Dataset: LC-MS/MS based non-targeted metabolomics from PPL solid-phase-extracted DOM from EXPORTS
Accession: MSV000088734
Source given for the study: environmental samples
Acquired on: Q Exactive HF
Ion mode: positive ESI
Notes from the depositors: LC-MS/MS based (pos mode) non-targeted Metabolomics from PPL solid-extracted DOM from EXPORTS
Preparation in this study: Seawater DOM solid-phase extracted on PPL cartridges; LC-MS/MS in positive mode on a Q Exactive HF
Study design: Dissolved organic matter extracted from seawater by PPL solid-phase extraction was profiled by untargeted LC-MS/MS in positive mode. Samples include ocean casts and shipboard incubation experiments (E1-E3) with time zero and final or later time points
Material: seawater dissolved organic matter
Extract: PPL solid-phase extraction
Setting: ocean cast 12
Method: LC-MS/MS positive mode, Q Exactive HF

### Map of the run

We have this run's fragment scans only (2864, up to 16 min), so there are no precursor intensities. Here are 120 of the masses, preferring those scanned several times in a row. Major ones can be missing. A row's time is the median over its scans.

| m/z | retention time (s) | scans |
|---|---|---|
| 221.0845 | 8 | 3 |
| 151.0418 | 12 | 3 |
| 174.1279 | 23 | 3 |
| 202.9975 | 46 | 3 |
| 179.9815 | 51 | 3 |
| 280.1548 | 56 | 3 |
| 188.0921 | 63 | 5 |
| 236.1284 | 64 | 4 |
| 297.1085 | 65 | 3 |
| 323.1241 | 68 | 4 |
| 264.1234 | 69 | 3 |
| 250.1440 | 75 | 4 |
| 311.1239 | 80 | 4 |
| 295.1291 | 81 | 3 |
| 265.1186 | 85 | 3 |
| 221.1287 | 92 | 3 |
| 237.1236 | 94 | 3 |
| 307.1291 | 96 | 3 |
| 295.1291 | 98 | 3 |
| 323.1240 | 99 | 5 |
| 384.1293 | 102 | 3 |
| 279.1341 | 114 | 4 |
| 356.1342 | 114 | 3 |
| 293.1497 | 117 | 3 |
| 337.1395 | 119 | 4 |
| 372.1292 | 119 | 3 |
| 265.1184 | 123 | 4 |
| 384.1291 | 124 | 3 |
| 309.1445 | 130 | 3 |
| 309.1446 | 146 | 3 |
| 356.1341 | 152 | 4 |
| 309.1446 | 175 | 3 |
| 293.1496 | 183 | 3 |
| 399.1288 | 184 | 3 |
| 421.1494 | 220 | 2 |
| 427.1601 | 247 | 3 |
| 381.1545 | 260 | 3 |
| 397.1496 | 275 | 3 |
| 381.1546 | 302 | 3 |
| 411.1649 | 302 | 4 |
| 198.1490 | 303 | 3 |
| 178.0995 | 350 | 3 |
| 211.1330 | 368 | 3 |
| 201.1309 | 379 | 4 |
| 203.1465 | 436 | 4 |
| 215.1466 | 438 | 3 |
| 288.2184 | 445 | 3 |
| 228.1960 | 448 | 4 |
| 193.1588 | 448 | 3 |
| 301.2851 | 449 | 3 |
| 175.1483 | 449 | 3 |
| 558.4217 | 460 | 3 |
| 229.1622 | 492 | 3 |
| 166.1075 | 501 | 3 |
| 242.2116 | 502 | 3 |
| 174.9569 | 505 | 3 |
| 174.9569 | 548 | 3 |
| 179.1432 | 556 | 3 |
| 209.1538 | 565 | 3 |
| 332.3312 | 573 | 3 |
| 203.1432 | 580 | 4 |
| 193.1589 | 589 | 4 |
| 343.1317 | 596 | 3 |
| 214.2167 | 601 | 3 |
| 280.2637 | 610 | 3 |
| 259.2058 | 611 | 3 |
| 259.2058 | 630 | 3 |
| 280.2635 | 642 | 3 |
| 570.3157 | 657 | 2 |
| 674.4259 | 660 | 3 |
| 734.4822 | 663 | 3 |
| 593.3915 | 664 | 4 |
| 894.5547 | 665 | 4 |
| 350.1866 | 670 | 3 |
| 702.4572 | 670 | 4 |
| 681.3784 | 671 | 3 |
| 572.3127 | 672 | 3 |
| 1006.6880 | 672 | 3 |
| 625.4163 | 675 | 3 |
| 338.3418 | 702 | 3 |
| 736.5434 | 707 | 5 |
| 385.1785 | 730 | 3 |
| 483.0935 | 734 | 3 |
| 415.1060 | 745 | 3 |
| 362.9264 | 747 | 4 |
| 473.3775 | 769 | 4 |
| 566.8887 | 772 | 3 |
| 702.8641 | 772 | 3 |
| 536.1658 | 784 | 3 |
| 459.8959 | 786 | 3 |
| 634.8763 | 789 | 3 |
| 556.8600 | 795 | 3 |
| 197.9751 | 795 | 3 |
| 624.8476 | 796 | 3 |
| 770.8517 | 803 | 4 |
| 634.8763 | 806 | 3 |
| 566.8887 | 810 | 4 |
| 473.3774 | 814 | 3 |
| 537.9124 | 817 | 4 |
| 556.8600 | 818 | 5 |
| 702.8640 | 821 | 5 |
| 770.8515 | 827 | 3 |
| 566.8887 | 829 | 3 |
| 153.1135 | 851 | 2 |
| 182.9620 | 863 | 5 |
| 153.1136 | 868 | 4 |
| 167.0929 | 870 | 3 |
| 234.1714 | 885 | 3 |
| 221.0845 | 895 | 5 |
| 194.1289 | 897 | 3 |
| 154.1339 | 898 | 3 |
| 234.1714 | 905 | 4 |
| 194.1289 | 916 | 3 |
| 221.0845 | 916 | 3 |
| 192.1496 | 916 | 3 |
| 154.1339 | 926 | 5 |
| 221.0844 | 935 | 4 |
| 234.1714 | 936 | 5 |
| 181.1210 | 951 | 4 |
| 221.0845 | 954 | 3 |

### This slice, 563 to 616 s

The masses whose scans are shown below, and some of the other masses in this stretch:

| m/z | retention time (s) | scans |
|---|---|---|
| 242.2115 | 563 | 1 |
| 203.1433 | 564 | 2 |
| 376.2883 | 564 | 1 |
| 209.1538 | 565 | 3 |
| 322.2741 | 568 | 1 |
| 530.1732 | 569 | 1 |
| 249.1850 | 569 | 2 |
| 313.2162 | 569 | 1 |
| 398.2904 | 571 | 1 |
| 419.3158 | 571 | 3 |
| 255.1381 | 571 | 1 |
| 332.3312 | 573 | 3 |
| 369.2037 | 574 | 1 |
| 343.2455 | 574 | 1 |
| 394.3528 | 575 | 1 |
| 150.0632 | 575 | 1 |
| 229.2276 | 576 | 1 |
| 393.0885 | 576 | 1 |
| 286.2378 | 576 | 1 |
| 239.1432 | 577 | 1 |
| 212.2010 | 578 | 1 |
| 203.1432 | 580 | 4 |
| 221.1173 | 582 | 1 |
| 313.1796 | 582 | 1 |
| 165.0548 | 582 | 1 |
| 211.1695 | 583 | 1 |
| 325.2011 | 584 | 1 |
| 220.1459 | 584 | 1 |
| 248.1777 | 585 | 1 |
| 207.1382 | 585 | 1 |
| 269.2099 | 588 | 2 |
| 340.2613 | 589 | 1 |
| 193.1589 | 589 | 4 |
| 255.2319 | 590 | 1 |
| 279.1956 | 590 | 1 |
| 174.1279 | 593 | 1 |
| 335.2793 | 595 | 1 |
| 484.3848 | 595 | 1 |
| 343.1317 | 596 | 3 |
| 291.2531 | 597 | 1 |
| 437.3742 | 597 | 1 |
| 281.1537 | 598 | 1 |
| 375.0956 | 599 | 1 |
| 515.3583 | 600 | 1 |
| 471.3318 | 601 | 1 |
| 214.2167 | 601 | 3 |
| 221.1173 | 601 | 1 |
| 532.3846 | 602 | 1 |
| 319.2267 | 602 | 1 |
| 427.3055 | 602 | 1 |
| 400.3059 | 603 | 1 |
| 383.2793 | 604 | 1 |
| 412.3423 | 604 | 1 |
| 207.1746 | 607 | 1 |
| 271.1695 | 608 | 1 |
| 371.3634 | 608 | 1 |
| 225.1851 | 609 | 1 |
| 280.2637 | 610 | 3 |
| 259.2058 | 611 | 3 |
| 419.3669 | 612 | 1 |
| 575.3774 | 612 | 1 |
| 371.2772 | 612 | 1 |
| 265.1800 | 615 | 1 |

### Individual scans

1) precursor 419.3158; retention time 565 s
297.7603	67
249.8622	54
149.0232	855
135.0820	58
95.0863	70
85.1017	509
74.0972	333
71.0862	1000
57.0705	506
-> Ion C26H43O4+, likely [M+H]+ of C26H42O4; structure open. Likely class: Benzene and substituted derivatives.
Assigned peaks:
  149.0232 C8H5O3+
  95.0863 C7H11+
  85.1017 C6H13+
  71.0862 C5H11+
  57.0705 C4H9+

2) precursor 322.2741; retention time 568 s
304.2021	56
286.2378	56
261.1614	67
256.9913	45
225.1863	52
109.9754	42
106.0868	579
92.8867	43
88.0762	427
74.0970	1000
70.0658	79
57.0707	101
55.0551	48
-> Ion formula C20H36NO2+; adduct and structure open.
Assigned peaks:
  225.1863 C14H25O2+
  106.0868 C4H12NO2+
  88.0762 C4H10NO+
  74.0970 C4H12N+
  70.0658 C4H8N+
  57.0707 C4H9+
  55.0551 C4H7+

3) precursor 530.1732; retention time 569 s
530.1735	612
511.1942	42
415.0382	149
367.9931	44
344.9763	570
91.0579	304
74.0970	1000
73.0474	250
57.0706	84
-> Fragments with one fitting formula: 74.0970 C4H12N+, 57.0706 C4H9+.

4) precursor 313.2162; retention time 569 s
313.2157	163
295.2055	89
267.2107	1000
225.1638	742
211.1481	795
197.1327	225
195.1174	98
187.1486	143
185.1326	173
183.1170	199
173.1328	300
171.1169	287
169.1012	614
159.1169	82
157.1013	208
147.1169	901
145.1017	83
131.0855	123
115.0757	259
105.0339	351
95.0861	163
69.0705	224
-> Ion formula C21H29O2+; adduct and structure open. Likely class: Prenol lipids.
Assigned peaks:
  313.2157 C21H29O2+ (precursor)
  225.1638 C17H21+
  211.1481 C16H19+
  197.1327 C15H17+
  195.1174 C15H15+
  187.1486 C14H19+
  185.1326 C14H17+
  183.1170 C14H15+
  173.1328 C13H17+
  171.1169 C13H15+
  169.1012 C13H13+
  159.1169 C12H15+
  157.1013 C12H13+
  147.1169 C11H15+
  145.1017 C11H13+
  131.0855 C10H11+
  115.0757 C6H11O2+
  105.0339 C7H5O+
  95.0861 C7H11+
  69.0705 C5H9+

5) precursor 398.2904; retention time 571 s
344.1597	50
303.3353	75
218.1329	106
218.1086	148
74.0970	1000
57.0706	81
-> Tentative composition C22H40NO5+.
Assigned peaks:
  74.0970 C4H12N+
  57.0706 C4H9+

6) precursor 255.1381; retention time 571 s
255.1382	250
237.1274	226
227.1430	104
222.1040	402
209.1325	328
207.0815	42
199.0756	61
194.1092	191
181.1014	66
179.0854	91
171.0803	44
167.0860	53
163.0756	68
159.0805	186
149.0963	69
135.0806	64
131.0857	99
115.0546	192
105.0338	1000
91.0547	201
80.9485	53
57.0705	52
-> Ion C17H19O2+, likely [M+H]+ of C17H18O2; structure open.
Assigned peaks:
  255.1382 C17H19O2+ (precursor)
  237.1274 C17H17O+
  227.1430 C16H19O+
  222.1040 C16H14O+•
  209.1325 C16H17+
  207.0815 C15H11O+
  199.0756 C13H11O2+
  194.1092 C15H14+•
  181.1014 C14H13+
  179.0854 C14H11+
  171.0803 C12H11O+
  167.0860 C13H11+
  163.0756 C10H11O2+
  159.0805 C11H11O+
  149.0963 C10H13O+
  135.0806 C9H11O+
  131.0857 C10H11+
  115.0546 C9H7+
  105.0338 C7H5O+
  91.0547 C7H7+
  57.0705 C4H9+

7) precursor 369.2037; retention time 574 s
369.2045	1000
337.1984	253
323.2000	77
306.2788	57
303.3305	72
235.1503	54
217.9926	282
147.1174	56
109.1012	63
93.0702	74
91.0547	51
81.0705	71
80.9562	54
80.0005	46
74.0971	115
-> Ion formula C21H30NaO4+; adduct and structure open. Another ion of the same compound would help confirm this.

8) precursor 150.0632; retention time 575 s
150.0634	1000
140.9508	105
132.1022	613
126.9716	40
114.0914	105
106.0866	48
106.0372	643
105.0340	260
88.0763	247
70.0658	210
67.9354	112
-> Fragments with one fitting formula: 70.0658 C4H8N+.

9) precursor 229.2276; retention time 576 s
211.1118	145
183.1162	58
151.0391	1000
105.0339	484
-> Tentative composition C13H29N2O+. Another ion of the same compound would help confirm this. Much of the strong signal is not assigned to this ion.

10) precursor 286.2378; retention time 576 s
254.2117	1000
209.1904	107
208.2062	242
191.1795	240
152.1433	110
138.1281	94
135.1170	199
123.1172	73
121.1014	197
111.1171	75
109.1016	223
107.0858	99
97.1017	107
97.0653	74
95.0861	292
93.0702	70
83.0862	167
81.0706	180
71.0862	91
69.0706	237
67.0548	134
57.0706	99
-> Ion C16H32NO3+, likely [M+H]+ of C16H31NO3; structure open.
Assigned peaks:
  254.2117 C15H28NO2+
  209.1904 C14H25O+
  208.2062 C14H26N+
  191.1795 C14H23+
  152.1433 C10H18N+
  138.1281 C9H16N+
  135.1170 C10H15+
  123.1172 C9H15+
  121.1014 C9H13+
  111.1171 C8H15+
  109.1016 C8H13+
  107.0858 C8H11+
  97.1017 C7H13+
  97.0653 C6H9O+
  95.0861 C7H11+
  93.0702 C7H9+
  83.0862 C6H11+
  81.0706 C6H9+
  71.0862 C5H11+
  69.0706 C5H9+
  67.0548 C5H7+
  57.0706 C4H9+

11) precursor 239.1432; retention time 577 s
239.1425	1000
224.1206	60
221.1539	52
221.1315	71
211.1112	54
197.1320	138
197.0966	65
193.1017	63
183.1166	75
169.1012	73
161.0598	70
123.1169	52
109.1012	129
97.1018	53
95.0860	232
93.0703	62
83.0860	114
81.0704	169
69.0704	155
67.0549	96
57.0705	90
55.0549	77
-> Ion formula C17H19O+; adduct and structure open.
Assigned peaks:
  239.1425 C17H19O+ (precursor)
  224.1206 C16H16O+•
  197.0966 C14H13O+
  193.1017 C15H13+
  183.1166 C14H15+
  169.1012 C13H13+
  123.1169 C9H15+
  109.1012 C8H13+
  97.1018 C7H13+
  95.0860 C7H11+
  93.0703 C7H9+
  83.0860 C6H11+
  81.0704 C6H9+
  69.0704 C5H9+
  67.0549 C5H7+
  57.0705 C4H9+
  55.0549 C4H7+

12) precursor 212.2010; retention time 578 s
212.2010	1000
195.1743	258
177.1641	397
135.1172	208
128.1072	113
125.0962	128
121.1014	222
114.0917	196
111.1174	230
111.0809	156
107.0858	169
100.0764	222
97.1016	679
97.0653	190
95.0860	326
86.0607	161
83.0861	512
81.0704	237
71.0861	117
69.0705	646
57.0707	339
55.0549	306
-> Ion formula C13H26NO+; adduct and structure open.
Assigned peaks:
  212.2010 C13H26NO+ (precursor)
  195.1743 C13H23O+
  177.1641 C13H21+
  135.1172 C10H15+
  128.1072 C7H14NO+
  125.0962 C8H13O+
  114.0917 C6H12NO+
  111.1174 C8H15+
  111.0809 C7H11O+
  107.0858 C8H11+
  100.0764 C5H10NO+
  97.1016 C7H13+
  97.0653 C6H9O+
  95.0860 C7H11+
  86.0607 C4H8NO+
  83.0861 C6H11+
  81.0704 C6H9+
  71.0861 C5H11+
  69.0705 C5H9+
  57.0707 C4H9+
  55.0549 C4H7+

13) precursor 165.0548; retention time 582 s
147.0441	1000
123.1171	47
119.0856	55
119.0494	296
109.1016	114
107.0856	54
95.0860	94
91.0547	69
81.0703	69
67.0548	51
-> Ion formula C9H9O3+; adduct and structure open. May be an in-source fragment.
Assigned peaks:
  147.0441 C9H7O2+
  119.0494 C8H7O+
  91.0547 C7H7+
  81.0703 C6H9+
  67.0548 C5H7+

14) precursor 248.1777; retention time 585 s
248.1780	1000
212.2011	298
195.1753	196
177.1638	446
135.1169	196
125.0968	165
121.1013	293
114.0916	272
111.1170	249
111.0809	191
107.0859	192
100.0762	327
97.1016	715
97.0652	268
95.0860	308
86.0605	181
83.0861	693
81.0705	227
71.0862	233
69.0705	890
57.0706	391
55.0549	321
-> Mass differences fit HCl to 212.2011. Fragments with one fitting formula: 135.1169 C10H15+, 125.0968 C8H13O+, 121.1013 C9H13+, 114.0916 C6H12NO+, 111.1170 C8H15+, 111.0809 C7H11O+, 107.0859 C8H11+, 100.0762 C5H10NO+, 97.1016 C7H13+, 97.0652 C6H9O+, 95.0860 C7H11+, 86.0605 C4H8NO+, 83.0861 C6H11+, 81.0705 C6H9+, 71.0862 C5H11+, 69.0705 C5H9+, 57.0706 C4H9+, 55.0549 C4H7+.

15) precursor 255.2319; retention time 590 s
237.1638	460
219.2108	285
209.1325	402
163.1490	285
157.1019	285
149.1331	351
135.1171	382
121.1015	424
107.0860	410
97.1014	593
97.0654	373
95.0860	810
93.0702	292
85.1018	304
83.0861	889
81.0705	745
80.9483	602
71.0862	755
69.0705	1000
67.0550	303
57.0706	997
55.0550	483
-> Ion formula C16H31O2+; adduct and structure open. Likely class: Fatty Acyls.
Assigned peaks:
  219.2108 C16H27+
  135.1171 C10H15+
  121.1015 C9H13+
  107.0860 C8H11+
  97.1014 C7H13+
  97.0654 C6H9O+
  95.0860 C7H11+
  93.0702 C7H9+
  85.1018 C6H13+
  83.0861 C6H11+
  81.0705 C6H9+
  71.0862 C5H11+
  69.0705 C5H9+
  67.0550 C5H7+
  57.0706 C4H9+
  55.0550 C4H7+

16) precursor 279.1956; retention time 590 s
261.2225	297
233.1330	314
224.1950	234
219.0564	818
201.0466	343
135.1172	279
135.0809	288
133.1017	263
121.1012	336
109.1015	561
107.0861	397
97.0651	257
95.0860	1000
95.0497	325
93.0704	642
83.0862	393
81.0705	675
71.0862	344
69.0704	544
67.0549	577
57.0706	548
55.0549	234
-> Ion formula C17H27O3+; adduct and structure open.
Assigned peaks:
  135.1172 C10H15+
  135.0809 C9H11O+
  133.1017 C10H13+
  121.1012 C9H13+
  109.1015 C8H13+
  107.0861 C8H11+
  97.0651 C6H9O+
  95.0860 C7H11+
  95.0497 C6H7O+
  93.0704 C7H9+
  83.0862 C6H11+
  81.0705 C6H9+
  71.0862 C5H11+
  69.0704 C5H9+
  67.0549 C5H7+
  57.0706 C4H9+
  55.0549 C4H7+

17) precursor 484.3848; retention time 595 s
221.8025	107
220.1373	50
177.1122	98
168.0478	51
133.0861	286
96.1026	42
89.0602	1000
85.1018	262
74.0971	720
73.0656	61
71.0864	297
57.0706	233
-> Ion formula C24H54NO8+; adduct and structure open. Likely class: Organooxygen compounds.
Assigned peaks:
  177.1122 C8H17O4+
  133.0861 C6H13O3+
  89.0602 C4H9O2+
  85.1018 C6H13+
  73.0656 C4H9O+
  71.0864 C5H11+
  57.0706 C4H9+

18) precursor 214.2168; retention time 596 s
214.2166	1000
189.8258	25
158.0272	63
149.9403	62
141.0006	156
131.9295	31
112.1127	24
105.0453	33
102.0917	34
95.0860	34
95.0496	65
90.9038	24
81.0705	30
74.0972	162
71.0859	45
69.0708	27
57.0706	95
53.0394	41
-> Ion C13H28NO+, likely [M+H]+ of C13H27NO; structure open. Likely class: Fatty Acyls.
Assigned peaks:
  214.2166 C13H28NO+ (precursor)
  112.1127 C7H14N+
  102.0917 C5H12NO+
  95.0860 C7H11+
  81.0705 C6H9+
  74.0972 C4H12N+
  71.0859 C5H11+
  69.0708 C5H9+
  57.0706 C4H9+
  53.0394 C4H5+

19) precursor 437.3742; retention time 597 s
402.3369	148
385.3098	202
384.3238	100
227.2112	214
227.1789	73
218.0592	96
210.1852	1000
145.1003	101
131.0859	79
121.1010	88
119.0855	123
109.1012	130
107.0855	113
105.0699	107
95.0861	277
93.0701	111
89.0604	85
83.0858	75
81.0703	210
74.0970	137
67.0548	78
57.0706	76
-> Ion formula C26H49N2O3+; adduct and structure open.
Assigned peaks:
  210.1852 C13H24NO+
  131.0859 C10H11+
  121.1010 C9H13+
  119.0855 C9H11+
  109.1012 C8H13+
  107.0855 C8H11+
  105.0699 C8H9+
  95.0861 C7H11+
  93.0701 C7H9+
  83.0858 C6H11+
  81.0703 C6H9+
  74.0970 C4H12N+
  67.0548 C5H7+
  57.0706 C4H9+

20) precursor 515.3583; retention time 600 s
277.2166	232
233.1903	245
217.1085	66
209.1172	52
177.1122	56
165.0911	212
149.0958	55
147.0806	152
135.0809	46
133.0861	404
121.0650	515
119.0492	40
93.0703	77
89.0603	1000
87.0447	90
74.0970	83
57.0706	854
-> Likely CC(C)(C)CC(C)(C)c1ccc(OCCOCCOCCOCCOCCOCCOCCO)cc1 (C28H50O8, [M+H]+). Likely class: Benzene and substituted derivatives.
Assigned peaks:
  277.2166 C18H29O2+ from *CCOCCOc1ccc(C(C)(C)CC(C)(C)C)cc1
  233.1903 C16H25O+ from *CCOc1ccc(C(C)(C)CC(C)(C)C)cc1
  217.1085 C10H17O5+
  209.1172 C12H17O3+
  165.0911 C10H13O2+
  149.0958 C10H13O+
  147.0806 C10H11O+
  135.0809 C9H11O+
  121.0650 C8H9O+
  119.0492 C8H7O+
  93.0703 C7H9+
  87.0447 C4H7O2+
  57.0706 C4H9+ from *C(C)(C)C
Candidates for C28H50O8 [M+H]+, with the chance of each:
  CC(C)(C)CC(C)(C)c1ccc(OCCOCCOCCOCCOCCOCCOCCO)cc1 (72%)
  not listed (28%)

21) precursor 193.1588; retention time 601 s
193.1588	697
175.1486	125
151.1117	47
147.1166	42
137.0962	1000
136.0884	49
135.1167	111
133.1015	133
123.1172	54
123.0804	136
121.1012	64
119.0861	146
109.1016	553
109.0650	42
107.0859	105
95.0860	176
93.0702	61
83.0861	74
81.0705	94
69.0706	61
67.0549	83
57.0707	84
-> Ion C13H21O+, likely [M+H]+ of C13H20O; structure open.
Assigned peaks:
  193.1588 C13H21O+ (precursor)
  175.1486 C13H19+
  151.1117 C10H15O+
  147.1166 C11H15+
  137.0962 C9H13O+
  135.1167 C10H15+
  133.1015 C10H13+
  123.1172 C9H15+
  123.0804 C8H11O+
  121.1012 C9H13+
  119.0861 C9H11+
  109.1016 C8H13+
  109.0650 C7H9O+
  107.0859 C8H11+
  95.0860 C7H11+
  93.0702 C7H9+
  83.0861 C6H11+
  81.0705 C6H9+
  69.0706 C5H9+
  67.0549 C5H7+
  57.0707 C4H9+
Candidates for C13H20O [M+H]+, with the chance of each:
  beta-ionone, CC(=O)C=CC1=C(C)CCCC1(C)C (29%)
  2-methyl-3-(2,6,6-trimethylcyclohex-2-en-1-yl)prop-2-enal, CC(C=O)=CC1C(C)=CCCC1(C)C (4%)
  3a,6-dimethyl-6a-propan-2-yl-3,4-dihydro-1H-pentalen-2-one, CC1=CCC2(C)CC(=O)CC12C(C)C (4%)
  CC(C)=C1CCC2(C)CC(=O)CC12C (3%)
  not listed (60%)

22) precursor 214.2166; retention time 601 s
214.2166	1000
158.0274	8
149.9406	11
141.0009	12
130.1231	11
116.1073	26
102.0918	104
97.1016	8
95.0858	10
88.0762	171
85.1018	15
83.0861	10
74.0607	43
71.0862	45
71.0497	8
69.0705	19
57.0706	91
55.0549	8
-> Ion C13H28NO+, likely [M+H]+ of C13H27NO; structure open.
Assigned peaks:
  214.2166 C13H28NO+ (precursor)
  130.1231 C7H16NO+
  116.1073 C6H14NO+
  102.0918 C5H12NO+
  97.1016 C7H13+
  95.0858 C7H11+
  88.0762 C4H10NO+
  85.1018 C6H13+
  83.0861 C6H11+
  74.0607 C3H8NO+
  71.0862 C5H11+
  71.0497 C4H7O+
  69.0705 C5H9+
  57.0706 C4H9+
  55.0549 C4H7+
Candidates for C13H27NO [M+H]+, with the chance of each:
  Tridecanamide, CCCCCCCCCCCCC(N)=O (50%)
  not listed (50%)

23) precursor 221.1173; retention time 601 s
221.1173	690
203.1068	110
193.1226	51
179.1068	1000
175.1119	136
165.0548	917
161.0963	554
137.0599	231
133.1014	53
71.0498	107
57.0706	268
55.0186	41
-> Ion C13H17O3+, likely [M+H]+ of C13H16O3; structure open.
Assigned peaks:
  221.1173 C13H17O3+ (precursor)
  203.1068 C13H15O2+
  193.1226 C12H17O2+
  179.1068 C11H15O2+
  175.1119 C12H15O+
  165.0548 C9H9O3+
  161.0963 C11H13O+
  137.0599 C8H9O2+
  133.1014 C10H13+
  71.0498 C4H7O+
  57.0706 C4H9+
  55.0186 C3H3O+
Candidates for C13H16O3 [M+H]+, with the chance of each:
  CC(=O)C=CC12OC1(C)C=CC(=O)C2(C)C (29%)
  7-tert-butyl-1-oxaspiro[4.5]deca-6,9-diene-2,8-dione, CC(C)(C)C1=CC2(C=CC1=O)CCC(=O)O2 (5%)
  not listed (66%)

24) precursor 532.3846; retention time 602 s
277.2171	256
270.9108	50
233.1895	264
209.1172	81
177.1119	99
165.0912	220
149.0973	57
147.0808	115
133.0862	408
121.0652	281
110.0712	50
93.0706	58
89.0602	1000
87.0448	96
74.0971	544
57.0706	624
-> Appears at about the same time as scan 20, and the two masses fit one molecule, C28H50O8, as [M+H]+ there and [M+NH4]+ here. That would make the ion C28H54NO8+.
Assigned peaks:
  277.2171 C18H29O2+
  209.1172 C12H17O3+
  165.0912 C10H13O2+
  149.0973 C10H13O+
  147.0808 C10H11O+
  121.0652 C8H9O+
  93.0706 C7H9+
  87.0448 C4H7O2+
  57.0706 C4H9+

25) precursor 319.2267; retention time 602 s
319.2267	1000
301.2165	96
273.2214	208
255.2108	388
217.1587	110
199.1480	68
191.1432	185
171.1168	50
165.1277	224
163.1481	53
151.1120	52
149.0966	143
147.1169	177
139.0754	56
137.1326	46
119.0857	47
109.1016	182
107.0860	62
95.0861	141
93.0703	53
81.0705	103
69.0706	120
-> Ion C20H31O3+, likely [M+H]+ of C20H30O3; structure open. Likely class: Prenol lipids.
Assigned peaks:
  319.2267 C20H31O3+ (precursor)
  301.2165 C20H29O2+
  273.2214 C19H29O+
  255.2108 C19H27+
  217.1587 C15H21O+
  199.1480 C15H19+
  191.1432 C13H19O+
  171.1168 C13H15+
  165.1277 C11H17O+
  163.1481 C12H19+
  151.1120 C10H15O+
  149.0966 C10H13O+
  147.1169 C11H15+
  139.0754 C8H11O2+
  137.1326 C10H17+
  119.0857 C9H11+
  109.1016 C8H13+
  107.0860 C8H11+
  95.0861 C7H11+
  93.0703 C7H9+
  81.0705 C6H9+
  69.0706 C5H9+

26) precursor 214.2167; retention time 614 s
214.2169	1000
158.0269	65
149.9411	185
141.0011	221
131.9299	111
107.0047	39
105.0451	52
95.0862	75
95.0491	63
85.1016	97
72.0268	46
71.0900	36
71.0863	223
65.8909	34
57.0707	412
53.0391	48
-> Ion formula C13H28NO+; adduct and structure open.
Assigned peaks:
  214.2169 C13H28NO+ (precursor)
  95.0862 C7H11+
  85.1016 C6H13+
  71.0863 C5H11+
  57.0707 C4H9+
  53.0391 C4H5+

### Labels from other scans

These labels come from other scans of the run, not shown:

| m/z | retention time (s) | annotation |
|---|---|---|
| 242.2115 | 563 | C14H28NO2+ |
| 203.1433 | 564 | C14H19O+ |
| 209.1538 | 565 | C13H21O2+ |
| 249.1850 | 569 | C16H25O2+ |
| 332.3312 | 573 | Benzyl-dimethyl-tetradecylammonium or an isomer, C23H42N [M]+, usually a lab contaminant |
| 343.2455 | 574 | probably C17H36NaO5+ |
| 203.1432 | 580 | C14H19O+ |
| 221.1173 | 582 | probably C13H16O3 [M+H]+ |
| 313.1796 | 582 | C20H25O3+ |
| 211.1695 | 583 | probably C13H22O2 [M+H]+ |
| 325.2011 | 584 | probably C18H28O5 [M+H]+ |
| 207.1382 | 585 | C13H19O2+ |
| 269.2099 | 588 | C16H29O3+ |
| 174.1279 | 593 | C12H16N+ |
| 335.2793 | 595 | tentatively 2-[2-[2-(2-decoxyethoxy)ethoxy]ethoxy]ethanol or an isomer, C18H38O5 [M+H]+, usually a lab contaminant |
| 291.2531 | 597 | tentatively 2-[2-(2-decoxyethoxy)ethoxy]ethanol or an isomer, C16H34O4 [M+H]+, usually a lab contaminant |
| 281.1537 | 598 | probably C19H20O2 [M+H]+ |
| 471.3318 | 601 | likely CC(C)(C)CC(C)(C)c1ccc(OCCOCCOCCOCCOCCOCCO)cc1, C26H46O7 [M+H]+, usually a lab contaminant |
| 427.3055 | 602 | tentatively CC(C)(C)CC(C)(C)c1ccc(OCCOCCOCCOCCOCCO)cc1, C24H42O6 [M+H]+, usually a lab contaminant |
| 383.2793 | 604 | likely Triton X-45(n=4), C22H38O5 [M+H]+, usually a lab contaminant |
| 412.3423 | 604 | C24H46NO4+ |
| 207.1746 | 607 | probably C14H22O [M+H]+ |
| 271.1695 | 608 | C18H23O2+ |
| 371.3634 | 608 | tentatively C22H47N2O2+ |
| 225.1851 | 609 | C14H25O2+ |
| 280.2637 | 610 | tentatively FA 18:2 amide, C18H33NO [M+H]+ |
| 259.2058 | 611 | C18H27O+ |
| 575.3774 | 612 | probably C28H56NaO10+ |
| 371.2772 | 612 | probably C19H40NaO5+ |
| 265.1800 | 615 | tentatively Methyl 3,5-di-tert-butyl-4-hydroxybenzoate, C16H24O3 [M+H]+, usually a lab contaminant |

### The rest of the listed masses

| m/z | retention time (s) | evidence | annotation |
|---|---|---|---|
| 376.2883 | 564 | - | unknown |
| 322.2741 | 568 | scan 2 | C20H36NO2+ |
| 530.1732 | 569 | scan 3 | unknown |
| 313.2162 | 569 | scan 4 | C21H29O2+ |
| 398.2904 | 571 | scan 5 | tentatively C22H40NO5+ |
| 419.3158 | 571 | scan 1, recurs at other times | probably C26H42O4 [M+H]+ (perhaps background, or a peak's tail) |
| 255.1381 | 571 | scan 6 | probably C17H18O2 [M+H]+ |
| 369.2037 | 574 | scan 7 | probably C21H30NaO4+ |
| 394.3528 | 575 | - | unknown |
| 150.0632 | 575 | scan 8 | unknown |
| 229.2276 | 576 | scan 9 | tentatively C13H29N2O+ (the spectrum may be mixed) |
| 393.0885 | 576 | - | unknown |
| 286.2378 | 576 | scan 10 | probably C16H31NO3 [M+H]+ |
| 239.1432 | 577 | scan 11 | C17H19O+ |
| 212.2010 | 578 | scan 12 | C13H26NO+ |
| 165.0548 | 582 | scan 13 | C9H9O3+ |
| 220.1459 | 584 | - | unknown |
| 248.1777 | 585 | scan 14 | unknown |
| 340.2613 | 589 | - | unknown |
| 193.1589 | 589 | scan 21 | probably C13H20O [M+H]+ |
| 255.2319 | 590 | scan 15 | C16H31O2+ |
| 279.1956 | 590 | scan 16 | C17H27O3+ |
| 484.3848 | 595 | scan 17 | C24H54NO8+ |
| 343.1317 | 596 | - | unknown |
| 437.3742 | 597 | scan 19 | C26H49N2O3+ |
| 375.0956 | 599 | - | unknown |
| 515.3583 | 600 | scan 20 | likely CC(C)(C)CC(C)(C)c1ccc(OCCOCCOCCOCCOCCOCCOCCO)cc1, C28H50O8 [M+H]+, usually a lab contaminant |
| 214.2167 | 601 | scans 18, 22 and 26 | probably C13H27NO [M+H]+ |
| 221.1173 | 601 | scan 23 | probably C13H16O3 [M+H]+ |
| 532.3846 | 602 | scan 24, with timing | probably [M+NH4]+ of the molecule that gives 515.3583 (C28H50O8), usually a lab contaminant |
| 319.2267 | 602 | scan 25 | probably C20H30O3 [M+H]+ |
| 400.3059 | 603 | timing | probably [M+NH4]+ of the molecule that gives 383.2793 (likely Triton X-45(n=4)), usually a lab contaminant |
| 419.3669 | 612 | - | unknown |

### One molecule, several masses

- At 600 s, 2 masses probably come from one molecule, likely CC(C)(C)CC(C)(C)c1ccc(OCCOCCOCCOCCOCCOCCOCCO)cc1 (C28H50O8), usually a lab contaminant: 515.3583 [M+H]+ and 532.3846 [M+NH4]+.
- At 604 s, 2 masses probably come from one molecule, likely Triton X-45(n=4) (C22H38O5), usually a lab contaminant: 383.2793 [M+H]+ and 400.3059 [M+NH4]+.